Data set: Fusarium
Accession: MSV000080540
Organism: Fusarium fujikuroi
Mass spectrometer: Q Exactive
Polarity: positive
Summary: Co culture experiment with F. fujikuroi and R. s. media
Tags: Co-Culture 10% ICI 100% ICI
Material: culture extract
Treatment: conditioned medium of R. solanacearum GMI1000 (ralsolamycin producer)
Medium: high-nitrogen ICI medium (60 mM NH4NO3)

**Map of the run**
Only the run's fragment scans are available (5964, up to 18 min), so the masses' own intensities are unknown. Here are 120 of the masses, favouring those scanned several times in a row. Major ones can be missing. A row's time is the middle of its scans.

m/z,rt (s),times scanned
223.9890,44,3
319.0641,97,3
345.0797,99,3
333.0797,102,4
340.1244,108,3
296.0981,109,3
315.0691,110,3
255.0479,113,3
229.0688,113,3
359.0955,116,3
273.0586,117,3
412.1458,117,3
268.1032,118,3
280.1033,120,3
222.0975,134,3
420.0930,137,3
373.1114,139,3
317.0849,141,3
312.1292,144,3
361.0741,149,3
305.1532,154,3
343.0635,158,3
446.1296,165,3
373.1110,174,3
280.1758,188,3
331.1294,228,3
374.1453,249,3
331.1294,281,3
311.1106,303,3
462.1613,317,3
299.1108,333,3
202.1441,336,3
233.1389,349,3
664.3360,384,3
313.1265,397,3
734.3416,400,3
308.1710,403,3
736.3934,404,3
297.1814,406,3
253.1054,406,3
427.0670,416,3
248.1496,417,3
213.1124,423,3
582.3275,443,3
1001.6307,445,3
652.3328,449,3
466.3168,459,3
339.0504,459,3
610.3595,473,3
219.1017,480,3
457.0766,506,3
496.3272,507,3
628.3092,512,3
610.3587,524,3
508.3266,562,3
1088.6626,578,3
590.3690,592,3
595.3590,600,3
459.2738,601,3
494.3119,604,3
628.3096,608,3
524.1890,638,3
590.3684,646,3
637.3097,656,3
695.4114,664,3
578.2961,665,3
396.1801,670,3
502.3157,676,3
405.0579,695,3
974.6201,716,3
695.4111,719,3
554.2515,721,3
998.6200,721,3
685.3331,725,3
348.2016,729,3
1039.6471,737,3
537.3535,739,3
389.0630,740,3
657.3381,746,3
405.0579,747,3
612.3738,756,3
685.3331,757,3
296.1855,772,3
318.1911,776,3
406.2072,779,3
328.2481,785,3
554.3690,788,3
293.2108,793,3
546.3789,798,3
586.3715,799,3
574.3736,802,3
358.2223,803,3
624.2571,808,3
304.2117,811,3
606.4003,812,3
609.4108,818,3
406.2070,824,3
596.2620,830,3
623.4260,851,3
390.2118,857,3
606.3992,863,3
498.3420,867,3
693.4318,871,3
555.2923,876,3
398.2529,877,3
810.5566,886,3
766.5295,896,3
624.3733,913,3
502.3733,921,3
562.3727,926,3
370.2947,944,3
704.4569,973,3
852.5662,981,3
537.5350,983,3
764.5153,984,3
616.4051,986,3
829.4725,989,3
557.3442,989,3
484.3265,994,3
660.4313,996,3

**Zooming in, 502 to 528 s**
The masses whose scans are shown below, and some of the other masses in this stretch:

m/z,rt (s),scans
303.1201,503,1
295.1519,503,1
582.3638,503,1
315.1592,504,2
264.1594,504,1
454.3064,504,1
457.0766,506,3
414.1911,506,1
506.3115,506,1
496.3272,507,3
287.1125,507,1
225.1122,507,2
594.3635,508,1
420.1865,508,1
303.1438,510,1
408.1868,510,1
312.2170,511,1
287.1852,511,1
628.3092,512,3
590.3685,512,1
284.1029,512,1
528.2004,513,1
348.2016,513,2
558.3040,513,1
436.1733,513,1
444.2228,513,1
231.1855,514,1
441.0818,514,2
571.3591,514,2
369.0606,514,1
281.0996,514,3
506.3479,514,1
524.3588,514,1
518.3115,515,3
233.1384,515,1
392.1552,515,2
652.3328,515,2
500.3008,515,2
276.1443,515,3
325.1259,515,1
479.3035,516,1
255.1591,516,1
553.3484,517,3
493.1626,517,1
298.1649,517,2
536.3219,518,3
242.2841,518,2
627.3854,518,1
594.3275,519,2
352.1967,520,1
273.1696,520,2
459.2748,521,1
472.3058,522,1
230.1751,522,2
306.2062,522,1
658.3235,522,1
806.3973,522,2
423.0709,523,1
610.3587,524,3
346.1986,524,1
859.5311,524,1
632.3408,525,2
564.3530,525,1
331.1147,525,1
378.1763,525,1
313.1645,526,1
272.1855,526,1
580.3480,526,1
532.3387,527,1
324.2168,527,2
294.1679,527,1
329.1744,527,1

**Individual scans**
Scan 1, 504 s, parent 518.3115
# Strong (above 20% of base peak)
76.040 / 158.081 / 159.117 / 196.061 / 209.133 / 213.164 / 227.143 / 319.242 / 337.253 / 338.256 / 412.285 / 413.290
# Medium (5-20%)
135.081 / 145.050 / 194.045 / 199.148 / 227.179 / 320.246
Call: Candidate ion formulas, none certain: C29H44NO7+ 0.68. Assuming C29H44NO7+: assigned product ions: 412.285 C26H38NO3+, 337.253 C24H33O+, 319.242 C24H31+, 227.143 C16H19O+, 213.164 C16H21+, 209.133 C16H17+, 199.148 C15H19+, 196.061 C9H10NO4+, 194.045 C9H8NO4+, 159.117 C12H15+, 158.081 C7H12NO3+, 145.050 C6H9O4+, 135.081 C9H11O+. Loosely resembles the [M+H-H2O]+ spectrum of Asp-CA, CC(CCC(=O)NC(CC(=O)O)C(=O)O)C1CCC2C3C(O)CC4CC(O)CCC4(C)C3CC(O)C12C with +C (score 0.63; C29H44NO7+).

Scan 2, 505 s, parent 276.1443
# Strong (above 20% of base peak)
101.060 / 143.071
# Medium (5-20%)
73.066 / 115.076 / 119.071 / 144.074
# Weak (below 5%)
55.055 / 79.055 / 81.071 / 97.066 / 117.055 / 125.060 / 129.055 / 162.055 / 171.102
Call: Ion C12H22NO6+, likely [M+NH4]+ of C12H18O6; structure open. This scan alone may not settle the call. Confidence 0.77.
Assigned peaks: 73.066: C4H9O+; 101.060: C5H9O2+; 115.076: C6H11O2+; 119.071: C5H11O3+

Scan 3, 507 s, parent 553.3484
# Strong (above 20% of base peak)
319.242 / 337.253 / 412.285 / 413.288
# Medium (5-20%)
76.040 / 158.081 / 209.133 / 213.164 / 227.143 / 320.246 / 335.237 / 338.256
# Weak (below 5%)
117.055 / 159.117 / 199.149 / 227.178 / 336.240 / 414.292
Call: Tentative composition C29H49N2O8+.

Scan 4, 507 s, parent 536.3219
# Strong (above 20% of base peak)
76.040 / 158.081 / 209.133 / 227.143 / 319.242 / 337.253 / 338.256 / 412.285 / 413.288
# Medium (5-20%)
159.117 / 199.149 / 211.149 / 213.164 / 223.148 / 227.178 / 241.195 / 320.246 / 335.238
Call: By mass alone: 159.117 C12H15+, 76.040 C2H6NO2+.

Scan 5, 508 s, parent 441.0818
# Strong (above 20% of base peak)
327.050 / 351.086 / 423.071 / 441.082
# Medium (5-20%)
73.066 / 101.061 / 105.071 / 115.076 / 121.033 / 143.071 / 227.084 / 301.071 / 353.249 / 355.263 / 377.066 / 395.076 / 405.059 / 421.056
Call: Ion formula C22H17O10+; adduct and structure open.

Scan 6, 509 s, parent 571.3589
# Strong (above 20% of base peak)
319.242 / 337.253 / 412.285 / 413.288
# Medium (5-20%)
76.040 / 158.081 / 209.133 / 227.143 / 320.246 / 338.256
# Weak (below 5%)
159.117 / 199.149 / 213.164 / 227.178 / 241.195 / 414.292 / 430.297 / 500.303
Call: Tentative composition C29H51N2O9+.

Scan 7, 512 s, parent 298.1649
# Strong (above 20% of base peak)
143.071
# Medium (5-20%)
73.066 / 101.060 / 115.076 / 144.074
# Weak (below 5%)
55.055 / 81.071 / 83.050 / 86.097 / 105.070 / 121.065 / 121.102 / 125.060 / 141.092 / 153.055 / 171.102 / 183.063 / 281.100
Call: Ion C15H24NO5+, likely [M+NH4]+ of C15H20O5; structure open. Confidence 0.84.
Assigned peaks: 73.066: C4H9O+; 81.071: C6H9+; 83.050: C5H7O+; 101.060: C5H9O2+; 105.070: C8H9+; 115.076: C6H11O2+; 121.065: C8H9O+

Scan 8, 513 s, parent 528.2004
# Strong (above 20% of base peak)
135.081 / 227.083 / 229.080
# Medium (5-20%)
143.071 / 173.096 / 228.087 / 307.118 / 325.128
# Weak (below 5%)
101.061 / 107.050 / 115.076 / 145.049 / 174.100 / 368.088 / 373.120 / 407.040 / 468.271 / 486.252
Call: By mass alone: 135.081 C9H11O+. Candidate ion formulas, none certain: C23H34N3O9S+ 0.12.

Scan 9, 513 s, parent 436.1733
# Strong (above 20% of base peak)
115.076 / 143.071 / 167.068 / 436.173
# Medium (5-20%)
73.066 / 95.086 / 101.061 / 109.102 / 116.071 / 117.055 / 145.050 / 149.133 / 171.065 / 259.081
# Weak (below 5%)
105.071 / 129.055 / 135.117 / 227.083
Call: By mass alone: 149.133 C11H17+, 135.117 C10H15+, 129.055 C6H9O3+, 117.055 C5H9O3+, 116.071 C5H10NO2+, 115.076 C6H11O2+, 109.102 C8H13+, 105.071 C8H9+, 101.061 C5H9O2+, 95.086 C7H11+. Candidate ion formulas, none certain: C23H27NNaO6+ 0.37.

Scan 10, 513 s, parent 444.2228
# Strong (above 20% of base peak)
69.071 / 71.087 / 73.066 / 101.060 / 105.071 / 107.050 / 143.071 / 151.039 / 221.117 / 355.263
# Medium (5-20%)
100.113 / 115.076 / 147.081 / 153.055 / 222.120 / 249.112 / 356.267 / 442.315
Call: Tentative composition C21H34NO9+. This ion alone may not settle the call. Confidence 0.68.
Assigned peaks: 69.071: C5H9+; 71.087: C5H11+; 73.066: C4H9O+; 101.060: C5H9O2+; 105.071: C8H9+; 107.050: C7H7O+; 115.076: C6H11O2+; 147.081: C10H11O+; 151.039: C8H7O3+; 153.055: C8H9O3+; 221.117: C13H17O3+; 249.112: C14H17O4+

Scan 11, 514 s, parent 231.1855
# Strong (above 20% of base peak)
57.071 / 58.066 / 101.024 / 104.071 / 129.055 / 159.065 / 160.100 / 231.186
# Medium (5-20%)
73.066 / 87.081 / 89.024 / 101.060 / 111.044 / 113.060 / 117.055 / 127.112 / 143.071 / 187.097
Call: No confident match or formula.

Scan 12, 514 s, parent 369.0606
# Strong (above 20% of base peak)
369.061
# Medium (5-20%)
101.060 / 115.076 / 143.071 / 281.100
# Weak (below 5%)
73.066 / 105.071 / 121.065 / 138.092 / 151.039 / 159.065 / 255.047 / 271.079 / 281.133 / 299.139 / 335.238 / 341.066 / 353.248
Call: By mass alone: 138.092 C8H12NO+, 121.065 C8H9O+, 115.076 C6H11O2+, 105.071 C8H9+, 101.060 C5H9O2+.

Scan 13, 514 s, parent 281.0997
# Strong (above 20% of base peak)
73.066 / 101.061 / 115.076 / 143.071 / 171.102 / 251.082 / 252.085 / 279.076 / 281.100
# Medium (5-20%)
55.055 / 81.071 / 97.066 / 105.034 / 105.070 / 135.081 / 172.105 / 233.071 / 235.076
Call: Ion C12H18NaO6+, likely [M+Na]+ of C12H18O6; structure open. This scan alone may not settle the call. Confidence 0.82.
Assigned peaks: 55.055: C4H7+; 73.066: C4H9O+; 81.071: C6H9+; 97.066: C6H9O+; 101.061: C5H9O2+; 105.034: C7H5O+; 105.070: C8H9+; 115.076: C6H11O2+; 135.081: C9H11O+; 171.102: C9H15O3+; 281.100: precursor

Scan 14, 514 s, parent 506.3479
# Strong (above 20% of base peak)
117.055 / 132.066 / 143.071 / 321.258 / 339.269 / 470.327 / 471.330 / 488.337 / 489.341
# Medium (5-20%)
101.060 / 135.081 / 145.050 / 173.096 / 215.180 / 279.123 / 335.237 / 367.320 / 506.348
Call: Ion formula C29H48NO6+; adduct and structure open. Confidence 0.95. Likely class: Steroids and steroid derivatives.
Assigned peaks: 101.060: C5H9O2+; 117.055: C5H9O3+; 132.066: C5H10NO3+; 135.081: C9H11O+; 145.050: C6H9O4+; 173.096: C12H13O+; 215.180: C16H23+; 279.123: C15H19O5+; 339.269: C24H35O+; 470.327: C29H44NO4+ loss of 2 H2O; 488.337: C29H46NO5+ loss of H2O; 506.348: precursor

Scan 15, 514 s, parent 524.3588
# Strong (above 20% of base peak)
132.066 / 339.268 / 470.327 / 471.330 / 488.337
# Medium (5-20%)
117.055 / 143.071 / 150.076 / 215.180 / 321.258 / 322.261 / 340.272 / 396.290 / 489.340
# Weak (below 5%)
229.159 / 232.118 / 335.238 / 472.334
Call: Ion C29H50NO7+, likely [M+H]+ of C29H49NO7; structure open. Confidence 0.93. Likely class: Steroids and steroid derivatives.
Assigned peaks: 117.055: C5H9O3+; 132.066: C5H10NO3+; 150.076: C5H12NO4+; 215.180: C16H23+; 229.159: C16H21O+; 232.118: C10H18NO5+; 396.290: C26H38NO2+; 470.327: C29H44NO4+ loss of 3 H2O; 488.337: C29H46NO5+ loss of 2 H2O
Structure candidates for C29H49NO7 [M+H]+, most likely first: CC(CCC(=O)NCC(=O)OCC(O)CO)C1CCC2C3CCC4CC(O)CCC4(C)C3CC(O)C12C (in silico): 0.21; something else: 0.79

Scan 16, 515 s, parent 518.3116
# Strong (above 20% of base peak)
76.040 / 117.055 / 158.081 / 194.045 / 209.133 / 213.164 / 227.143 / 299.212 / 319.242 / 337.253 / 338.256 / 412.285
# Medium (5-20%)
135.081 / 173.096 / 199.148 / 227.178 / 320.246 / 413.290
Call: Candidate ion formulas, none certain: C29H44NO7+ 0.69. Assuming C29H44NO7+: fragment formulas: 412.285 C26H38NO3+, 337.253 C24H33O+, 319.242 C24H31+, 227.143 C16H19O+, 213.164 C16H21+, 209.133 C16H17+, 199.148 C15H19+, 194.045 C9H8NO4+, 173.096 C12H13O+, 158.081 C7H12NO3+, 135.081 C9H11O+, 117.055 C5H9O3+, 76.040 C2H6NO2+.

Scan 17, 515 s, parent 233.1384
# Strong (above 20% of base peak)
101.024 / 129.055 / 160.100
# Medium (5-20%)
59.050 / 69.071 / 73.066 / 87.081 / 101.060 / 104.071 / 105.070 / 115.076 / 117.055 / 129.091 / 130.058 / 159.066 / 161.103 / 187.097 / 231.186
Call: Ion C11H21O5+, likely [M+H]+ of C11H20O5; structure open. Confidence 0.84.
Assigned peaks: 59.050: C3H7O+; 69.071: C5H9+; 73.066: C4H9O+; 87.081: C5H11O+; 101.024: C4H5O3+; 101.060: C5H9O2+; 105.070: C8H9+; 115.076: C6H11O2+; 117.055: C5H9O3+; 129.055: C6H9O3+; 129.091: C7H13O2+; 159.066: C7H11O4+ loss of C4H10O; 187.097: C9H15O4+ loss of C2H6O

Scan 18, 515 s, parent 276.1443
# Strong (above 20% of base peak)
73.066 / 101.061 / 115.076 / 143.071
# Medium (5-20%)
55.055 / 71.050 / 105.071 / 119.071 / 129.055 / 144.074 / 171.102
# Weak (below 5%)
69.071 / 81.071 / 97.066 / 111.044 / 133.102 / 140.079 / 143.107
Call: Ion C12H22NO6+, likely [M+NH4]+ of C12H18O6; structure open. Confidence 0.81.
Assigned peaks: 55.055: C4H7+; 69.071: C5H9+; 71.050: C4H7O+; 73.066: C4H9O+; 97.066: C6H9O+; 101.061: C5H9O2+; 105.071: C8H9+; 111.044: C6H7O2+; 115.076: C6H11O2+; 119.071: C5H11O3+; 129.055: C6H9O3+; 133.102: C10H13+; 171.102: C9H15O3+

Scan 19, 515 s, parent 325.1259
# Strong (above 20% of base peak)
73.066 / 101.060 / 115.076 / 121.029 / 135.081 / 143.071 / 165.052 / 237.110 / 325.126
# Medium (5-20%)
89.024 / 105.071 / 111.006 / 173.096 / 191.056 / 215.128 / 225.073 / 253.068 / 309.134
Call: Ion C14H22NaO7+, likely [M+Na]+ of C14H22O7; structure open. Confidence 0.89.
Assigned peaks: 73.066: C4H9O+; 89.024: C3H5O3+; 101.060: C5H9O2+; 105.071: C8H9+; 111.006: C3H4NaO3+; 115.076: C6H11O2+; 121.029: C7H5O2+; 135.081: C9H11O+; 165.052: C7H10NaO3+; 173.096: C12H13O+; 191.056: C7H11O6+; 215.128: C11H19O4+; 225.073: C9H14NaO5+; 237.110: C11H18NaO4+ loss of C3H4O3; 253.068: C10H14NaO6+ loss of C4H8O; 325.126: precursor

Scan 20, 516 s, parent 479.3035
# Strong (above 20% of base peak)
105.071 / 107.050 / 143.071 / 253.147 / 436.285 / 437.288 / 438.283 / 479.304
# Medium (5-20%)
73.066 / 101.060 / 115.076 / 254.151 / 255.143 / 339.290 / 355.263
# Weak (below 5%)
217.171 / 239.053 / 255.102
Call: By mass alone: 115.076 C6H11O2+, 107.050 C7H7O+, 105.071 C8H9+, 101.060 C5H9O2+, 73.066 C4H9O+.

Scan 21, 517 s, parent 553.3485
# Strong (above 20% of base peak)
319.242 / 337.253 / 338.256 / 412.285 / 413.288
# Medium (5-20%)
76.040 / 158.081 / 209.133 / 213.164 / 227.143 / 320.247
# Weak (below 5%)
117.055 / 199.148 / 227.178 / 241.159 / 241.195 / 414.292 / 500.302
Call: Tentative composition C29H49N2O8+.

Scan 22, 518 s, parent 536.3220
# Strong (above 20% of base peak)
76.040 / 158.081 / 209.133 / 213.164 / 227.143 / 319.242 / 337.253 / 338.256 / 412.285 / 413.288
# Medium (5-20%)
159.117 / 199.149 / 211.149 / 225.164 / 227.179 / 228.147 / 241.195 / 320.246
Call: By mass alone: 159.117 C12H15+.

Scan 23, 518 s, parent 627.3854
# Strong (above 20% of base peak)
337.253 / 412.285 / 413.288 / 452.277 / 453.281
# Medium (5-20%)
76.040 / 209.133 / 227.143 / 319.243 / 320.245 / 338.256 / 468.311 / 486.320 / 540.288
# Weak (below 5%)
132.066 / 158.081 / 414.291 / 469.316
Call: Tentative composition C32H55N2O10+. Confidence 0.65.
Assigned peaks: 76.040: C2H6NO2+; 132.066: C5H10NO3+; 158.081: C7H12NO3+; 209.133: C16H17+; 227.143: C16H19O+; 319.243: C24H31+; 337.253: C24H33O+; 412.285: C23H40O6+•; 452.277: C25H40O7+•; 468.311: C29H42NO4+

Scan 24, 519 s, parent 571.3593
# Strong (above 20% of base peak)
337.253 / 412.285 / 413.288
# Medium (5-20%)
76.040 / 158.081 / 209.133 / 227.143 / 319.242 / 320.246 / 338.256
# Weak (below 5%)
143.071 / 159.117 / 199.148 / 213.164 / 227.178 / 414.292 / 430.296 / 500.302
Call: Tentative composition C29H51N2O9+.

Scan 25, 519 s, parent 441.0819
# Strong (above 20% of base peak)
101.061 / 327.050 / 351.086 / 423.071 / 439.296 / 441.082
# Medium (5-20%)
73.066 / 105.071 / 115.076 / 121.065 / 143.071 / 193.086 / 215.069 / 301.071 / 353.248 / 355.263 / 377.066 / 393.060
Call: Ion formula C22H17O10+; adduct and structure open.

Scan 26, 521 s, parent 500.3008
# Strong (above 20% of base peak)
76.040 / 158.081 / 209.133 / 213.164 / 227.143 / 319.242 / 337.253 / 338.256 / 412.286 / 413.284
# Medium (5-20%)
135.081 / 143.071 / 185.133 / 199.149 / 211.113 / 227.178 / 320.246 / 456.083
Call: Candidate ion formulas, none certain: C29H42NO6+ 0.59. Assuming C29H42NO6+: assigned product ions: 412.286 C26H38NO3+, 337.253 C24H33O+, 319.242 C24H31+, 227.143 C16H19O+, 213.164 C16H21+, 211.113 C15H15O+, 209.133 C16H17+, 199.149 C15H19+, 185.133 C14H17+, 158.081 C7H12NO3+, 135.081 C9H11O+, 76.040 C2H6NO2+.

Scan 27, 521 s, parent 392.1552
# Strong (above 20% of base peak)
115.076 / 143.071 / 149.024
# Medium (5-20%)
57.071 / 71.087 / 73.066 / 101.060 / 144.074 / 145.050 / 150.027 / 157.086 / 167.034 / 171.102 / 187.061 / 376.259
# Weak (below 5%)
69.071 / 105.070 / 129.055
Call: Candidate ion formulas, none certain: C16H26NO10+ 0.80. The first would be C16H22O10 as [M+NH4]+. Assuming C16H26NO10+: fragments: 187.061 C8H11O5+, 171.102 C9H15O3+, 167.034 C8H7O4+, 157.086 C8H13O3+, 149.024 C8H5O3+, 145.050 C6H9O4+, 129.055 C6H9O3+, 115.076 C6H11O2+, 105.070 C8H9+, 101.060 C5H9O2+, 73.066 C4H9O+, 71.087 C5H11+, 69.071 C5H9+, 57.071 C4H9+.

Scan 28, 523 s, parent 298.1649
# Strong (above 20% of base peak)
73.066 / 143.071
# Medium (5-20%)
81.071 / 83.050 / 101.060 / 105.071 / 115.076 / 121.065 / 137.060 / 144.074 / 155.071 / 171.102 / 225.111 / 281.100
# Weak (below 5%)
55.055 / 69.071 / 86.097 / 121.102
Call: Ion C15H24NO5+, likely [M+NH4]+ of C15H20O5; structure open. Confidence 0.82.
Assigned peaks: 55.055: C4H7+; 69.071: C5H9+; 73.066: C4H9O+; 81.071: C6H9+; 83.050: C5H7O+; 101.060: C5H9O2+; 105.071: C8H9+; 115.076: C6H11O2+; 121.065: C8H9O+; 121.102: C9H13+; 137.060: C8H9O2+; 155.071: C8H11O3+; 171.102: C9H15O3+

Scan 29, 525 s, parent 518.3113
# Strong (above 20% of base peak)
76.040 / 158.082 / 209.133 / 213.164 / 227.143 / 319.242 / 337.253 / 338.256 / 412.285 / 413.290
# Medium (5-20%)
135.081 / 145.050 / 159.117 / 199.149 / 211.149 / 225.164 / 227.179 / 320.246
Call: Candidate ion formulas, none certain: C29H44NO7+ 0.75. Assuming C29H44NO7+: assigned ions: 412.285 C26H38NO3+, 337.253 C24H33O+, 319.242 C24H31+, 227.143 C16H19O+, 225.164 C17H21+, 213.164 C16H21+, 211.149 C16H19+, 209.133 C16H17+, 199.149 C15H19+, 159.117 C12H15+, 158.082 C7H12NO3+, 145.050 C6H9O4+, 135.081 C9H11O+. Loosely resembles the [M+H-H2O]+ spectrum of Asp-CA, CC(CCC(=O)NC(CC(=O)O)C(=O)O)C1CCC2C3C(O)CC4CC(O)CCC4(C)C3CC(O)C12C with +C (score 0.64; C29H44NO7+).

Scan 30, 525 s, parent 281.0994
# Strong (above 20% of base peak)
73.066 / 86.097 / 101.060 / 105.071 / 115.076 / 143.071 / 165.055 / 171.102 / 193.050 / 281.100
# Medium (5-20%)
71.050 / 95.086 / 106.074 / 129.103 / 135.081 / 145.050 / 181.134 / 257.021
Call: By mass alone: 145.050 C6H9O4+, 135.081 C9H11O+, 129.103 C6H13N2O+, 115.076 C6H11O2+, 105.071 C8H9+, 101.060 C5H9O2+, 95.086 C7H11+.

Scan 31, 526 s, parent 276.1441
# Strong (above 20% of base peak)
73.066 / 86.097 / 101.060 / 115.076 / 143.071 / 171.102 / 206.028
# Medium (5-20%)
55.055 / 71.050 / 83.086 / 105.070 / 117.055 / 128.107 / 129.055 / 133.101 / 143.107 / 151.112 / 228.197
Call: Tentative composition C12H22NO6+. Confidence 0.84.
Assigned peaks: 55.055: C4H7+; 71.050: C4H7O+; 73.066: C4H9O+; 83.086: C6H11+; 101.060: C5H9O2+; 105.070: C8H9+; 115.076: C6H11O2+; 117.055: C5H9O3+; 129.055: C6H9O3+; 133.101: C10H13+; 143.107: C8H15O2+; 151.112: C10H15O+; 171.102: C9H15O3+

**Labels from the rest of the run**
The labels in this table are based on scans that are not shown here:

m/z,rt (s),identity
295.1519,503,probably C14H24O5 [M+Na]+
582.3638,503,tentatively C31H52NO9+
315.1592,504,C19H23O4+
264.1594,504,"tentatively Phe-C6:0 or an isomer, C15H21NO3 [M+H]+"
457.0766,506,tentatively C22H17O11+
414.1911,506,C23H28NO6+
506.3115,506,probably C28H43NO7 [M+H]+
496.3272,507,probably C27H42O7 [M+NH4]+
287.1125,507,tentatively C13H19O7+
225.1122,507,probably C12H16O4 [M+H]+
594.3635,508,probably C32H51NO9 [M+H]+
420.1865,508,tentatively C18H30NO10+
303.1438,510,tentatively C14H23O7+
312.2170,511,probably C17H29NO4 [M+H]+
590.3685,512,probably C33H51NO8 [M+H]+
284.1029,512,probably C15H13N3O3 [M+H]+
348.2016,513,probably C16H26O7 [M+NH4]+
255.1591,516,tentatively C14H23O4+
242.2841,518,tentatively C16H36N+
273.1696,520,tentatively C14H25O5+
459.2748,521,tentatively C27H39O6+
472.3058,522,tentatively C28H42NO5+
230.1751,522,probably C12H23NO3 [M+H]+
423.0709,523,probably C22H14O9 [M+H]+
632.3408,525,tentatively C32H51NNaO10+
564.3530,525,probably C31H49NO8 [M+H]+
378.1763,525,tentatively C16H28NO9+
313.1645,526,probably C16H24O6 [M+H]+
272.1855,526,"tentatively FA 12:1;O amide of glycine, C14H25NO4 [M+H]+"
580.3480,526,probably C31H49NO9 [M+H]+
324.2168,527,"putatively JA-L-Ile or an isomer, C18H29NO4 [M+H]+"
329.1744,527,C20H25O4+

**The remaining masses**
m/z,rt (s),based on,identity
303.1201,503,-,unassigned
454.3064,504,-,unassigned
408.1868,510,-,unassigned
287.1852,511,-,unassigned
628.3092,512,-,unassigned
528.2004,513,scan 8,unassigned
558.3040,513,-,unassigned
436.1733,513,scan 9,unassigned
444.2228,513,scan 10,tentatively C21H34NO9+
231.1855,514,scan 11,unassigned
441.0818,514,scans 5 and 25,probably C22H17O10+
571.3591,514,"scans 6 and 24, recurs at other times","tentatively C29H51N2O9+ (perhaps background, or a peak's tail)"
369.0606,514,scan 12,unassigned
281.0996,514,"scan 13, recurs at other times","probably C12H18O6 [M+Na]+ (perhaps background, or a peak's tail)"
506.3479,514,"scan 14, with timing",probably [M+H-H2O]+ of the molecule that gives 524.3588 (C29H49NO7)
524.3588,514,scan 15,probably C29H49NO7 [M+H]+
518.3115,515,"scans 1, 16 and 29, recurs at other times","unassigned (perhaps background, or a peak's tail)"
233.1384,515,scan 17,probably C11H20O5 [M+H]+
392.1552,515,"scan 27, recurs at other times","unassigned (perhaps background, or a peak's tail)"
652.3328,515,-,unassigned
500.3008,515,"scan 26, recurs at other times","unassigned (perhaps background, or a peak's tail)"
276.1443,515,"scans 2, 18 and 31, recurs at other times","probably C12H18O6 [M+NH4]+ (perhaps background, or a peak's tail)"
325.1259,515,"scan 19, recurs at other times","probably C14H22O7 [M+Na]+ (perhaps background, or a peak's tail)"
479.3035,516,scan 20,unassigned
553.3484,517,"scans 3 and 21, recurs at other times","tentatively C29H49N2O8+ (perhaps background, or a peak's tail)"
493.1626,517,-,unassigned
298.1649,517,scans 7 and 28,probably C15H20O5 [M+NH4]+
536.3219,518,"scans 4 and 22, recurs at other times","unassigned (perhaps background, or a peak's tail)"
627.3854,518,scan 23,tentatively C32H55N2O10+
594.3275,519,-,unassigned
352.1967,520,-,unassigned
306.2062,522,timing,probably [M+H-H2O]+ of the molecule that gives 324.2168 (putatively JA-L-Ile or an isomer)
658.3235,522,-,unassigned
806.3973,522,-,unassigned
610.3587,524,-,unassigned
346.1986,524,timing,probably [M+Na]+ of the molecule that gives 324.2168 (putatively JA-L-Ile or an isomer)
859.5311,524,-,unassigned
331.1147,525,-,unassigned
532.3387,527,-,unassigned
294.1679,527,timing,probably [M+Na]+ of the molecule that gives 272.1855 (tentatively FA 12:1;O amide of glycine)

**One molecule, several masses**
- At 514 s, 2 masses probably come from one molecule, C29H49NO7: 524.3588 [M+H]+ and 506.3479 [M+H-H2O]+.
- At 526 s, 2 masses probably come from one molecule, tentatively FA 12:1;O amide of glycine (C14H25NO4): 272.1855 [M+H]+ and 294.1679 [M+Na]+.
- At 527 s, 3 masses probably come from one molecule, putatively JA-L-Ile or an isomer (C18H29NO4): 324.2168 [M+H]+, 346.1986 [M+Na]+ and 306.2062 [M+H-H2O]+.